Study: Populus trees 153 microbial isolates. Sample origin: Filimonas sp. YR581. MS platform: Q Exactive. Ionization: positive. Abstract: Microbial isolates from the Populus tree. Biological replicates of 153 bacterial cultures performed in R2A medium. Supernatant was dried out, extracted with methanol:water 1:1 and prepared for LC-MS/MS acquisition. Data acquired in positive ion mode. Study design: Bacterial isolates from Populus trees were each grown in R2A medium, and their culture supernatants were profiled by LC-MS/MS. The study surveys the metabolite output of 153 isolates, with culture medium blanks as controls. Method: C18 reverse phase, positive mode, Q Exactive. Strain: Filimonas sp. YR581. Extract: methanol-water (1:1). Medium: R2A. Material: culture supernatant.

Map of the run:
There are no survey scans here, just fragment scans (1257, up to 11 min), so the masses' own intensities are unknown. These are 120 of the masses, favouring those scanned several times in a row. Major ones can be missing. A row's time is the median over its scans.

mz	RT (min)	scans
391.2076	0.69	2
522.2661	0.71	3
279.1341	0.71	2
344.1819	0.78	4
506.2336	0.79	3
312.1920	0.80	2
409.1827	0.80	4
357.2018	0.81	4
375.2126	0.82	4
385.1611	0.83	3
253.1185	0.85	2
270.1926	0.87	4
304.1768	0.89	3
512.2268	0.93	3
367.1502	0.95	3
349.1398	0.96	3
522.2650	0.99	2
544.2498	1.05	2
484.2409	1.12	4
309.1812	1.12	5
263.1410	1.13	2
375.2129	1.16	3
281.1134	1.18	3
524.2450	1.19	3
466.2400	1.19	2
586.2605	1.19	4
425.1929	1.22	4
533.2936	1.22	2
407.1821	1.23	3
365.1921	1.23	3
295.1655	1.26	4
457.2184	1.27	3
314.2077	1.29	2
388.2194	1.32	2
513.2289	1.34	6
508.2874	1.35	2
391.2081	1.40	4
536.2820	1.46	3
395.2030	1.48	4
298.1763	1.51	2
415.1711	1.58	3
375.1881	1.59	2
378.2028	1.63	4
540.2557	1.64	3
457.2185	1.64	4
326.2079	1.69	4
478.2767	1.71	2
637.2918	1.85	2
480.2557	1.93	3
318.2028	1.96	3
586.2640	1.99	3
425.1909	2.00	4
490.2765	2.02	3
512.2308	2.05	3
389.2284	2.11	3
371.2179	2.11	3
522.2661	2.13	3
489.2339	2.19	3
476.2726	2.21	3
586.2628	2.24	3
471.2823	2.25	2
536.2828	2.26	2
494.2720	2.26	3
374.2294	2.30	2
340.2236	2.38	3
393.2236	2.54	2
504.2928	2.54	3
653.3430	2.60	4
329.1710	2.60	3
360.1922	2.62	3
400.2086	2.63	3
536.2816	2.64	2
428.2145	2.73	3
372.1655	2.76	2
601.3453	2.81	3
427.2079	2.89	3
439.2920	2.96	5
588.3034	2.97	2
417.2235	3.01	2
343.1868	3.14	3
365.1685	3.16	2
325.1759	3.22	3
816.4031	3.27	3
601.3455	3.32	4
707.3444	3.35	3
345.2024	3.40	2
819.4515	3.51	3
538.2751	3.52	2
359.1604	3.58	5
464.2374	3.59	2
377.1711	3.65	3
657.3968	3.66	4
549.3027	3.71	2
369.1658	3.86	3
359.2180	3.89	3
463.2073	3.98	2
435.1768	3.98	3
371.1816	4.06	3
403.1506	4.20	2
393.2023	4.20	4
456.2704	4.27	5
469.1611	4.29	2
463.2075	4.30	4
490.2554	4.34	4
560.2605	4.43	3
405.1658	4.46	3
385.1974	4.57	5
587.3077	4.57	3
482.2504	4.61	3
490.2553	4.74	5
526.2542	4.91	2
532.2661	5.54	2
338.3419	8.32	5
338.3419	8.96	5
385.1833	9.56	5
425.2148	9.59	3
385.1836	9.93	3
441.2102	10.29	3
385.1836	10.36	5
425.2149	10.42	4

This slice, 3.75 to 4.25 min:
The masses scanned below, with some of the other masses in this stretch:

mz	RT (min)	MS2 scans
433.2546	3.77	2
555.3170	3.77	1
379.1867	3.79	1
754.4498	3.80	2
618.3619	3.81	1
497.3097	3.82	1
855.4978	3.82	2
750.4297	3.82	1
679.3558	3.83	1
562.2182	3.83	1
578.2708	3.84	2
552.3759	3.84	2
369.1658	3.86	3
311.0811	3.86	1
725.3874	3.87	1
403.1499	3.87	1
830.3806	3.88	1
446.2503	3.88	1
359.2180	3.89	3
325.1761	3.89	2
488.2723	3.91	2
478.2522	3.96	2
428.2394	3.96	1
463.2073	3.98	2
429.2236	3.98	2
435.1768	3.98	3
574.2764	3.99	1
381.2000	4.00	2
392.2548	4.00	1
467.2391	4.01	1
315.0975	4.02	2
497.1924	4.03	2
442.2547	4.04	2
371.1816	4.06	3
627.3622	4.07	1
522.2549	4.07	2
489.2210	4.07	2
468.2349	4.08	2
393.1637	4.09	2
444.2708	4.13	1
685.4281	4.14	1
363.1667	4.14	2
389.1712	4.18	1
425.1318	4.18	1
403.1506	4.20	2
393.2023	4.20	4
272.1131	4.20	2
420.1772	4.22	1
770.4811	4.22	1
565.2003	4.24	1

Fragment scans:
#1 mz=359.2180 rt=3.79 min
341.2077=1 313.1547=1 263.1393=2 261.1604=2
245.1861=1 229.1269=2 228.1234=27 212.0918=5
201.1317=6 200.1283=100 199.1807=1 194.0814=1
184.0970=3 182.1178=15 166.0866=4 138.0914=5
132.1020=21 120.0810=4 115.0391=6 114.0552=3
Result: C17H31N2O6+; most likely C17H30N2O6 as [M+H]+. No structure assigned. Class: Carboxylic acids and derivatives.
Peak assignments:
- 115.0391 C5H7O3+
- 132.1020 C6H14NO2+
- 138.0914 C8H12NO+
- 182.1178 C10H16NO2+ loss of C7H15NO4
- 200.1283 C10H18NO3+ loss of C7H13NO3
- 212.0918 C10H14NO4+ loss of C7H17NO2
- 228.1234 C11H18NO4+ loss of C6H13NO2

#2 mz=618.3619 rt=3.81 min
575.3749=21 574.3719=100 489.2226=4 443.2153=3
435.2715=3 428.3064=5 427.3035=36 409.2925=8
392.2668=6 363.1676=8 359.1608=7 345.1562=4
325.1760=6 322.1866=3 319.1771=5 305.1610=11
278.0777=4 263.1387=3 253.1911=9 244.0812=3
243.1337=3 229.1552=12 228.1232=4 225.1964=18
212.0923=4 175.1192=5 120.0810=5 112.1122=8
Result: Best ion formula, uncertain: C30H48N7O7+.
Peak assignments:
- 112.1122 C7H14N+
- 175.1192 C6H15N4O2+
- 225.1964 C13H25N2O+
- 229.1552 C11H21N2O3+
- 253.1911 C14H25N2O2+
- 305.1610 C15H21N4O3+
- 319.1771 C16H23N4O3+
- 325.1760 C16H25N2O5+
- 345.1562 C17H21N4O4+
- 359.1608 C19H23N2O5+
- 363.1676 C17H23N4O5+
- 392.2668 C20H34N5O3+
- 427.3035 C20H39N6O4+ loss of C10H9NO3
- 574.3719 C29H48N7O5+ loss of CO2

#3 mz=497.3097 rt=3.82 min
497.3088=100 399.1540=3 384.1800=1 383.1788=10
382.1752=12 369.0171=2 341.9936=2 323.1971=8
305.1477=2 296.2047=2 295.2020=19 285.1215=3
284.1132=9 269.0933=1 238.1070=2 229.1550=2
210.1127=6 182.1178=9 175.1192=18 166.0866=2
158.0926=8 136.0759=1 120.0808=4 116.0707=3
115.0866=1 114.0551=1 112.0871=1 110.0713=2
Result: Low-mass fragments fit 166.0866 C9H12NO2+, 158.0926 C6H12N3O2+, 116.0707 C5H10NO2+, 115.0866 C5H11N2O+, 114.0551 C5H8NO2+, 112.0871 C5H10N3+, 110.0713 C5H8N3+. No formula scored well. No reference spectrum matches.

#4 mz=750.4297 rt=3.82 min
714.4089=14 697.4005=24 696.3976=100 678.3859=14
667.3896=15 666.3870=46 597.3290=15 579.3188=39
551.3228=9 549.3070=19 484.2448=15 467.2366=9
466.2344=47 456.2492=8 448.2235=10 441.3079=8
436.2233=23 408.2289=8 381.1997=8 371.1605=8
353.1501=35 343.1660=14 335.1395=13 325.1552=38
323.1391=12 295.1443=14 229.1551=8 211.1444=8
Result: Mass differences fit 2 H2O to 714.4089, 3 H2O to 696.3976. No formula scored well. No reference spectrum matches.

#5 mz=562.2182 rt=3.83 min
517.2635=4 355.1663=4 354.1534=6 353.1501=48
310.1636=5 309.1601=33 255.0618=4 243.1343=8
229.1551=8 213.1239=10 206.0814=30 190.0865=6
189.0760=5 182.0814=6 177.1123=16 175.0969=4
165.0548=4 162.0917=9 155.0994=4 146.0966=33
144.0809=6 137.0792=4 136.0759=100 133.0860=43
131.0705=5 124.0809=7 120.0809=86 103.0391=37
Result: Low-mass fragments fit 146.0966 C10H12N+, 144.0809 C10H10N+, 133.0860 C6H13O3+, 131.0705 C6H11O3+, 103.0391 C4H7O3+. Tentative formulas, best first: C30H32N3O8+ 0.23. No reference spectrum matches.

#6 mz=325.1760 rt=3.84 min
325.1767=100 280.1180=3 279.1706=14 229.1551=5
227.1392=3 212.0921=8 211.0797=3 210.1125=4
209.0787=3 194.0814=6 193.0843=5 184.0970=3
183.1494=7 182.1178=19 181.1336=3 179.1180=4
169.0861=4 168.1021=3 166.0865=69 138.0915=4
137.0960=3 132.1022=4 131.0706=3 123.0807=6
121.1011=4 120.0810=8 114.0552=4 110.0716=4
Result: Best ion formula, uncertain: C16H25N2O5+. May be an in-source fragment.
Peak assignments:
- 114.0552 C5H8NO2+
- 121.1011 C9H13+
- 123.0807 C8H11O+
- 131.0706 C6H11O3+ loss of C10H14N2O2
- 132.1022 C6H14NO2+ loss of C10H11NO3
- 137.0960 C9H13O+ loss of C7H12N2O4
- 138.0915 C8H12NO+ loss of C8H13NO4
- 166.0865 C9H12NO2+ loss of C7H13NO3
- 168.1021 C9H14NO2+ loss of C7H11NO3
- 169.0861 C9H13O3+ loss of C7H12N2O2
- 179.1180 C10H15N2O+ loss of C6H10O4
- 181.1336 C10H17N2O+ loss of C6H8O4
- 182.1178 C10H16NO2+ loss of C6H9NO3
- 183.1494 C10H19N2O+ loss of C6H6O4
- 184.0970 C9H14NO3+ loss of C7H11NO2
- 194.0814 C10H12NO3+ loss of C6H13NO2
- 210.1125 C11H16NO3+ loss of C5H9NO2
- 212.0921 C10H14NO4+ loss of C6H11NO
- 227.1392 C11H19N2O3+ loss of C5H6O2
- 229.1551 C11H21N2O3+ loss of C5H4O2
- 279.1706 C15H23N2O3+ loss of CH2O2
- 280.1180 C14H18NO5+ loss of C2H7N
- 325.1767 precursor

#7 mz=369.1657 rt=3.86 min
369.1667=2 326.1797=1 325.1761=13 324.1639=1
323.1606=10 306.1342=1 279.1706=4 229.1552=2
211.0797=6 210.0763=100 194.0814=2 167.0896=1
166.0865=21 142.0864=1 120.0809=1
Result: C17H25N2O7+; most likely C17H24N2O7 as [M+H]+. No structure assigned. Class: Carboxylic acids and derivatives.
Peak assignments:
- 166.0865 C9H12NO2+
- 210.0763 C10H12NO4+ loss of C7H13NO3
- 323.1606 C16H23N2O5+ loss of CH2O2
- 325.1761 C16H25N2O5+ loss of CO2
- 369.1667 precursor

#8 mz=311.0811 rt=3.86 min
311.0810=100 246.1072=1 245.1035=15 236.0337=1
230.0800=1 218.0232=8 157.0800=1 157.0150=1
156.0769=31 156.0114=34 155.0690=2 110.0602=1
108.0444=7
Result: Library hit: Sulfadimethoxine; C12H14N4O4S; [M+H]+; COc1cc(NS(=O)(=O)c2ccc(N)cc2)nc(OC)n1. (Benzenoids > Benzene and substituted derivatives).
Peak assignments:
- 108.0444 C6H6NO+
- 156.0114 C6H6NO2S+ (piece *S(=O)(=O)c1ccc(N)cc1)
- 156.0769 C6H10N3O2+ (piece *Nc1cc(OC)nc(OC)n1)
- 218.0232 C6H8N3O4S+ (piece *S(=O)(=O)Nc1cc(OC)nc(OC)n1)
- 245.1035 C12H13N4O2+ loss of H2O2S
- 311.0810 precursor

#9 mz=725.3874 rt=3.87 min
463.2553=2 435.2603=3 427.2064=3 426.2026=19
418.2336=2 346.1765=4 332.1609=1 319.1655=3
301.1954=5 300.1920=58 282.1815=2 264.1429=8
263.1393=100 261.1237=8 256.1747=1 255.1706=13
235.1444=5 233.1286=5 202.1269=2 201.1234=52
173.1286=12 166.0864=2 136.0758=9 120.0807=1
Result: C37H53N6O9+; most likely C37H52N6O9 as [M+H]+. No structure assigned. Class: Carboxylic acids and derivatives.
Chance of each structure for C37H52N6O9 [M+H]+:
- CC(C)CC(NC(=O)C(N)CO)C(=O)NC(C(=O)NC(Cc1ccc(O)cc1)C(=O)N1CCCC1C(=O)NC(Cc1ccccc1)C(=O)O)C(C)C (in silico) 0.10
- none of these 0.90
Peak assignments:
- 173.1286 C8H17N2O2+
- 201.1234 C9H17N2O3+
- 233.1286 C13H17N2O2+
- 235.1444 C13H19N2O2+
- 255.1706 C13H23N2O3+
- 261.1237 C14H17N2O3+
- 263.1393 C14H19N2O3+
- 300.1920 C14H26N3O4+
- 426.2026 C23H28N3O5+

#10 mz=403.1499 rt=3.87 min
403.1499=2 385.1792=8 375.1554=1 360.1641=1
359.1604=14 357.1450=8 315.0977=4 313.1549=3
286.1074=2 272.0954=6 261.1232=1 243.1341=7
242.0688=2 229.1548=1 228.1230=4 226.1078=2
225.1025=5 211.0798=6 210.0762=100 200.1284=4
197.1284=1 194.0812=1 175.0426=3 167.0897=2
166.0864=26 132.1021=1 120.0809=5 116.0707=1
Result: C20H23N2O7+; most likely C20H22N2O7 as [M+H]+. No structure assigned. Class: Carboxylic acids and derivatives.
Peak assignments:
- 166.0864 C9H12NO2+
- 210.0762 C10H12NO4+ loss of C10H11NO3
- 225.1025 C14H13N2O+ loss of C6H10O6
- 228.1230 C11H18NO4+ loss of C9H5NO3
- 357.1450 C19H21N2O5+ loss of CH2O2
- 359.1604 C19H23N2O5+ loss of CO2
- 403.1499 precursor

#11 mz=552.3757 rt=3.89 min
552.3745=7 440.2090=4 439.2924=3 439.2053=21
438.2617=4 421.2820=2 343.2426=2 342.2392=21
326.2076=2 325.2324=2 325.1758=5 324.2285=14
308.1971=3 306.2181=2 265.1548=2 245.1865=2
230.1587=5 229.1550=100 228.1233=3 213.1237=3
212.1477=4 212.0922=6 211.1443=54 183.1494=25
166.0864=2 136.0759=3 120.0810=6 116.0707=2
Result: C28H50N5O6+; most likely C28H49N5O6 as [M+H]+. No structure assigned.
Chance of each structure for C28H49N5O6 [M+H]+:
- CCC(C)C(N)C(=O)N1CCCC1C(=O)NC(C(=O)N1CCCC1C(=O)NC(C(=O)O)C(C)CC)C(C)CC (in silico) 0.10
- CC(C)CC(NC(=O)C(CC(C)C)NC(=O)C1CCCN1C(=O)C(CC(C)C)NC(=O)C1CCCN1)C(=O)O 0.04
- none of these 0.86
Peak assignments:
- 183.1494 C10H19N2O+
- 211.1443 C11H19N2O2+
- 212.0922 C10H14NO4+
- 229.1550 C11H21N2O3+
- 324.2285 C17H30N3O3+
- 325.1758 C16H25N2O5+
- 342.2392 C17H32N3O4+
- 552.3745 precursor

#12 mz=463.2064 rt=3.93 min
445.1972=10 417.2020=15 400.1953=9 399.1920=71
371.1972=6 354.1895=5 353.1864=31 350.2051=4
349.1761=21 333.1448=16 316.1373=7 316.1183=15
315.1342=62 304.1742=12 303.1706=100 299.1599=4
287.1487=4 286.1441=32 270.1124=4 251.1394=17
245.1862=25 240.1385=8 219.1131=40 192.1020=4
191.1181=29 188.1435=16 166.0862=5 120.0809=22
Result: C23H31N2O8+; most likely C23H30N2O8 as [M+H]+. No structure assigned. Class: Carboxylic acids and derivatives.
Peak assignments:
- 166.0862 C9H12NO2+
- 188.1435 C13H18N+
- 191.1181 C11H15N2O+
- 192.1020 C11H14NO2+
- 219.1131 C12H15N2O2+
- 240.1385 C16H18NO+
- 245.1862 C12H25N2O3+
- 251.1394 C13H19N2O3+
- 270.1124 C16H16NO3+ loss of C7H15NO5
- 286.1441 C17H20NO3+ loss of C6H11NO5
- 303.1706 C17H23N2O3+ loss of C6H8O5
- 315.1342 C17H19N2O4+ loss of C6H12O4
- 316.1183 C17H18NO5+ loss of C6H13NO3
- 333.1448 C17H21N2O5+ loss of C6H10O3
- 349.1761 C18H25N2O5+ loss of C5H6O3
- 353.1864 C21H25N2O3+ loss of C2H6O5
- 371.1972 C21H27N2O4+ loss of C2H4O4
- 399.1920 C22H27N2O5+ loss of CH2O2 + H2O
- 417.2020 C22H29N2O6+ loss of CH2O2
- 445.1972 C23H29N2O7+ loss of H2O

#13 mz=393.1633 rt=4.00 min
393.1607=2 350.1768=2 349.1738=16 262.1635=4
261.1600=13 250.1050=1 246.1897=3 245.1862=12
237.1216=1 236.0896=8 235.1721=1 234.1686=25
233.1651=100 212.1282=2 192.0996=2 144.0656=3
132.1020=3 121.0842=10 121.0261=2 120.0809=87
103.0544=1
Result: C17H26N2NaO7+; most likely C17H26N2O7 as [M+Na]+. No structure assigned. Class: Carboxylic acids and derivatives. Another ion of the same compound would help confirm this.
Peak assignments:
- 233.1651 C14H21N2O+ loss of C3H5NaO6
- 236.0896 C10H15NNaO4+ loss of C7H11NO3
- 261.1600 C15H21N2O2+ loss of C2H5NaO5
- 349.1738 C16H26N2NaO5+ loss of CO2
- 393.1607 precursor

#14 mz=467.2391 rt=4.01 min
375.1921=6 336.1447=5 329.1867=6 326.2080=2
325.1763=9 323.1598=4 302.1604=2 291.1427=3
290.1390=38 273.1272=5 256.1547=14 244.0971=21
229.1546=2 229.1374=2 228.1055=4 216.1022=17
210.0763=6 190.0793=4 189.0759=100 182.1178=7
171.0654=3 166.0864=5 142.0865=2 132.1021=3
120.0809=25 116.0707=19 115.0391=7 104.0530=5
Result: C23H35N2O8+; most likely C23H34N2O8 as [M+H]+. No structure assigned.
Peak assignments:
- 115.0391 C5H7O3+
- 116.0707 C5H10NO2+
- 166.0864 C9H12NO2+
- 182.1178 C10H16NO2+
- 189.0759 C8H13O5+
- 210.0763 C10H12NO4+
- 216.1022 C13H14NO2+
- 244.0971 C14H14NO3+
- 256.1547 C13H22NO4+
- 273.1272 C20H17O+
- 290.1390 C16H20NO4+ loss of C7H15NO4
- 325.1763 C16H25N2O5+ loss of C7H10O3
- 329.1867 C19H25N2O3+ loss of C4H10O5
- 336.1447 C17H22NO6+ loss of C6H13NO2
- 375.1921 C20H27N2O5+ loss of C3H8O3

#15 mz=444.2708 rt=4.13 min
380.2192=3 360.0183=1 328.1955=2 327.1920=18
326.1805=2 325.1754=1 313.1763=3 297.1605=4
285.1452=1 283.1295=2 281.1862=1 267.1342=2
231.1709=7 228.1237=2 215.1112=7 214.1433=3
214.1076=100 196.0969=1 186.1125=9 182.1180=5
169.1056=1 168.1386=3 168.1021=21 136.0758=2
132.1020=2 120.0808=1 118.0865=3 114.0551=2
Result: C21H38N3O7+; most likely C21H37N3O7 as [M+H]+. No structure assigned.
Peak assignments:
- 168.1021 C9H14NO2+
- 182.1180 C10H16NO2+
- 186.1125 C9H16NO3+
- 214.1076 C10H16NO4+
- 231.1709 C11H23N2O3+
- 297.1605 C18H21N2O2+
- 327.1920 C16H27N2O5+ loss of C5H11NO2

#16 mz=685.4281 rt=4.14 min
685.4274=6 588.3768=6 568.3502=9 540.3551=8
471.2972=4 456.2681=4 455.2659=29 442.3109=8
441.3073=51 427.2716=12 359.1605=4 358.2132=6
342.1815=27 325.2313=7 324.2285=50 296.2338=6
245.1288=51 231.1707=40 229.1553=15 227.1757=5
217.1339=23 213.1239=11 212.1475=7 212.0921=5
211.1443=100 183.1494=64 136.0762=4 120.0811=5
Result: C36H57N6O7+; most likely C36H56N6O7 as [M+H]+. No structure assigned. Class: Polypeptides.
Peak assignments:
- 183.1494 C10H19N2O+
- 211.1443 C11H19N2O2+
- 212.0921 C10H14NO4+
- 213.1239 C10H17N2O3+
- 217.1339 C13H17N2O+
- 227.1757 C12H23N2O2+
- 229.1553 C11H21N2O3+
- 231.1707 C11H23N2O3+
- 245.1288 C14H17N2O2+
- 296.2338 C16H30N3O2+
- 324.2285 C17H30N3O3+
- 342.1815 C19H24N3O3+
- 358.2132 C20H28N3O3+
- 427.2716 C24H35N4O3+
- 441.3073 C22H41N4O5+
- 455.2659 C25H35N4O4+
- 471.2972 C26H39N4O4+
- 540.3551 C30H46N5O4+ loss of C6H11NO3
- 568.3502 C31H46N5O5+ loss of C5H11NO2
- 588.3768 C31H50N5O6+ loss of C5H7NO
- 685.4274 precursor

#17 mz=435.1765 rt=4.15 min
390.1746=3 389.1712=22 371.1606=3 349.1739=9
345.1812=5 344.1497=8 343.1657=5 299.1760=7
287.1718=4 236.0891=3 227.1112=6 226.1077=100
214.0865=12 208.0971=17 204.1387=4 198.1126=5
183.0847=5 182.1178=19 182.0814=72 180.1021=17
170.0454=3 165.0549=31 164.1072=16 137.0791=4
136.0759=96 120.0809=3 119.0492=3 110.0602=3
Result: C21H27N2O8+; most likely C21H26N2O8 as [M+H]+. No structure assigned. Class: Carboxylic acids and derivatives.
Peak assignments:
- 164.1072 C10H14NO+
- 165.0549 C9H9O3+
- 180.1021 C10H14NO2+
- 182.0814 C9H12NO3+
- 182.1178 C10H16NO2+
- 198.1126 C10H16NO3+
- 204.1387 C13H18NO+
- 208.0971 C11H14NO3+
- 214.0865 C13H12NO2+
- 226.1077 C11H16NO4+
- 299.1760 C18H23N2O2+ loss of C3H4O6
- 343.1657 C19H23N2O4+ loss of C2H4O4
- 344.1497 C19H22NO5+ loss of C2H5NO3
- 345.1812 C19H25N2O4+ loss of C2H2O4
- 389.1712 C20H25N2O6+ loss of CH2O2

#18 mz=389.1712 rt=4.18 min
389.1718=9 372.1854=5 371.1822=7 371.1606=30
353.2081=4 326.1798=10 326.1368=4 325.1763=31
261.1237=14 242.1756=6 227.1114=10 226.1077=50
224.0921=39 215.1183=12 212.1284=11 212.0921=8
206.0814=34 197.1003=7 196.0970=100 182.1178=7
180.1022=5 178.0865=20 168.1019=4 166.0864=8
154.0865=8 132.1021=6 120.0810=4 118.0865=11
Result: The ion is best explained as C20H25N2O6+.
Peak assignments:
- 118.0865 C5H12NO2+
- 132.1021 C6H14NO2+
- 154.0865 C8H12NO2+
- 166.0864 C9H12NO2+
- 178.0865 C10H12NO2+
- 180.1022 C10H14NO2+
- 182.1178 C10H16NO2+
- 196.0970 C10H14NO3+ loss of C10H11NO3
- 206.0814 C11H12NO3+ loss of C9H13NO3
- 212.0921 C10H14NO4+ loss of C10H11NO2
- 212.1284 C11H18NO3+ loss of C9H7NO3
- 215.1183 C13H15N2O+ loss of C7H10O5
- 224.0921 C11H14NO4+ loss of C9H11NO2
- 226.1077 C11H16NO4+ loss of C9H9NO2
- 261.1237 C14H17N2O3+ loss of C6H8O3
- 371.1606 C20H23N2O5+ loss of H2O
- 389.1718 precursor

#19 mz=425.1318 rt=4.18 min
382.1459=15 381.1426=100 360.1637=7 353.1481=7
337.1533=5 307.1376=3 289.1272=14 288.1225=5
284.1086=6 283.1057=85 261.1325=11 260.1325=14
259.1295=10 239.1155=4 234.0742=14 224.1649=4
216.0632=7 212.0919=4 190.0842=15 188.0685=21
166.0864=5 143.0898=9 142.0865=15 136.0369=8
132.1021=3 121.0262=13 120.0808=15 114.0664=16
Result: C20H22N2NaO7+; most likely C20H22N2O7 as [M+Na]+. No structure assigned.
Peak assignments:
- 121.0262 C5H6NaO2+
- 136.0369 C5H7NNaO2+
- 142.0865 C7H12NO2+
- 166.0864 C9H12NO2+
- 188.0685 C9H11NNaO2+
- 190.0842 C9H13NNaO2+
- 216.0632 C10H11NNaO3+
- 234.0742 C10H13NNaO4+ loss of C10H9NO3
- 239.1155 C13H16N2NaO+ loss of C7H6O6
- 283.1057 C14H16N2NaO3+ loss of C6H6O4
- 288.1225 C16H18NO4+ loss of C4H4NNaO3
- 337.1533 C18H22N2NaO3+ loss of C2O4
- 353.1481 C18H22N2NaO4+ loss of C2O3
- 381.1426 C19H22N2NaO5+ loss of CO2

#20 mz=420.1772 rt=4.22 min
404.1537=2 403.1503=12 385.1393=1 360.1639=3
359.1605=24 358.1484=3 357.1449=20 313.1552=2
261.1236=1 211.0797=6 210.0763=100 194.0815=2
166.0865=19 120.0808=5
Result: Appears at about the same time as scan 19, and together they fit one molecule, C20H22N2O7, as [M+Na]+ there and [M+NH4]+ here. So this ion is probably C20H26N3O7+.
Peak assignments:
- 166.0865 C9H12NO2+
- 210.0763 C10H12NO4+
- 357.1449 C19H21N2O5+ loss of CH5NO2
- 359.1605 C19H23N2O5+ loss of CH3NO2
- 403.1503 C20H23N2O7+ loss of NH3

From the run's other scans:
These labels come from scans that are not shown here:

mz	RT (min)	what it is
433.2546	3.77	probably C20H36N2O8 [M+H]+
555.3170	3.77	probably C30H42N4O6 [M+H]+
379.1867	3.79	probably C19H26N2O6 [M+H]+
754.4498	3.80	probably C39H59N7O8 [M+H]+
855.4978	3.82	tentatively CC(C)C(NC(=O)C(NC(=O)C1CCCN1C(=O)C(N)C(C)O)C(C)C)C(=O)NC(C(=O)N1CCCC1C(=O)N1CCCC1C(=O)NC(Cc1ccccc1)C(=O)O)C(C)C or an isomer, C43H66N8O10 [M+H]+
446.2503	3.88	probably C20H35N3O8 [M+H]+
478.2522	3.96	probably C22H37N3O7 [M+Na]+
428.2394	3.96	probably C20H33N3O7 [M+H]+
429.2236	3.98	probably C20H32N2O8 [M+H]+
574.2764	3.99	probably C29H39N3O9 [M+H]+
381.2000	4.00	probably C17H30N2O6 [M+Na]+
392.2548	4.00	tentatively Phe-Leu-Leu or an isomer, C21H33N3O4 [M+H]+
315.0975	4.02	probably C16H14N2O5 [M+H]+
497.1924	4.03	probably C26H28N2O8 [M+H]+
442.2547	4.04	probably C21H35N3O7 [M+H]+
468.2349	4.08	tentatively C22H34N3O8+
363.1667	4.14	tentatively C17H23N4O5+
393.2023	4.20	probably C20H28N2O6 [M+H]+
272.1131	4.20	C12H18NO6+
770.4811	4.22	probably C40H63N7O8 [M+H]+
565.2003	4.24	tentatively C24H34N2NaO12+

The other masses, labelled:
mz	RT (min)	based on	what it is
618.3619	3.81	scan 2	tentatively C30H48N7O7+
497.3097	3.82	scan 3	not assigned
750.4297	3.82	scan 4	not assigned
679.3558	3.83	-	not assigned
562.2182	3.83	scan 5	not assigned
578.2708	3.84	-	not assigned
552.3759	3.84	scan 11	probably C28H49N5O6 [M+H]+
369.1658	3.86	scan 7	probably C17H24N2O7 [M+H]+
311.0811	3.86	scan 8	putatively Sulfadimethoxine, C12H14N4O4S [M+H]+, often an added standard
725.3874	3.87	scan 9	probably C37H52N6O9 [M+H]+
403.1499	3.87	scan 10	probably C20H22N2O7 [M+H]+
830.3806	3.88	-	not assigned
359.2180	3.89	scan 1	probably C17H30N2O6 [M+H]+
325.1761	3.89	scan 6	tentatively C16H25N2O5+
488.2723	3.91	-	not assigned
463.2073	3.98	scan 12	probably C23H30N2O8 [M+H]+
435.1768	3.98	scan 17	probably C21H26N2O8 [M+H]+
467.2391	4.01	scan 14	probably C23H34N2O8 [M+H]+
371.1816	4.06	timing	probably [M+H]+ of the molecule that gives 393.1637 (C17H26N2O7)
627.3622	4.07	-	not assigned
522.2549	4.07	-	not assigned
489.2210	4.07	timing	probably [M+Na]+ of the molecule that gives 467.2391 (C23H34N2O8)
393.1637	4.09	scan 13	probably C17H26N2O7 [M+Na]+
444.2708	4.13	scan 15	probably C21H37N3O7 [M+H]+
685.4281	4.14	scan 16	probably C36H56N6O7 [M+H]+
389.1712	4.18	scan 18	C20H25N2O6+
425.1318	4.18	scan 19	probably C20H22N2O7 [M+Na]+
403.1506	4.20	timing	probably [M+H]+ of the molecule that gives 425.1318 (C20H22N2O7)
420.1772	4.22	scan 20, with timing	probably [M+NH4]+ of the molecule that gives 425.1318 (C20H22N2O7)

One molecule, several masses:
- At 4.01 min, 2 masses probably come from one molecule, C23H34N2O8: 467.2391 [M+H]+ and 489.2210 [M+Na]+.
- At 4.09 min, 2 masses probably come from one molecule, C17H26N2O7: 393.1637 [M+Na]+ and 371.1816 [M+H]+.
- At 4.18 min, 3 masses probably come from one molecule, C20H22N2O7: 425.1318 [M+Na]+, 403.1506 [M+H]+ and 420.1772 [M+NH4]+.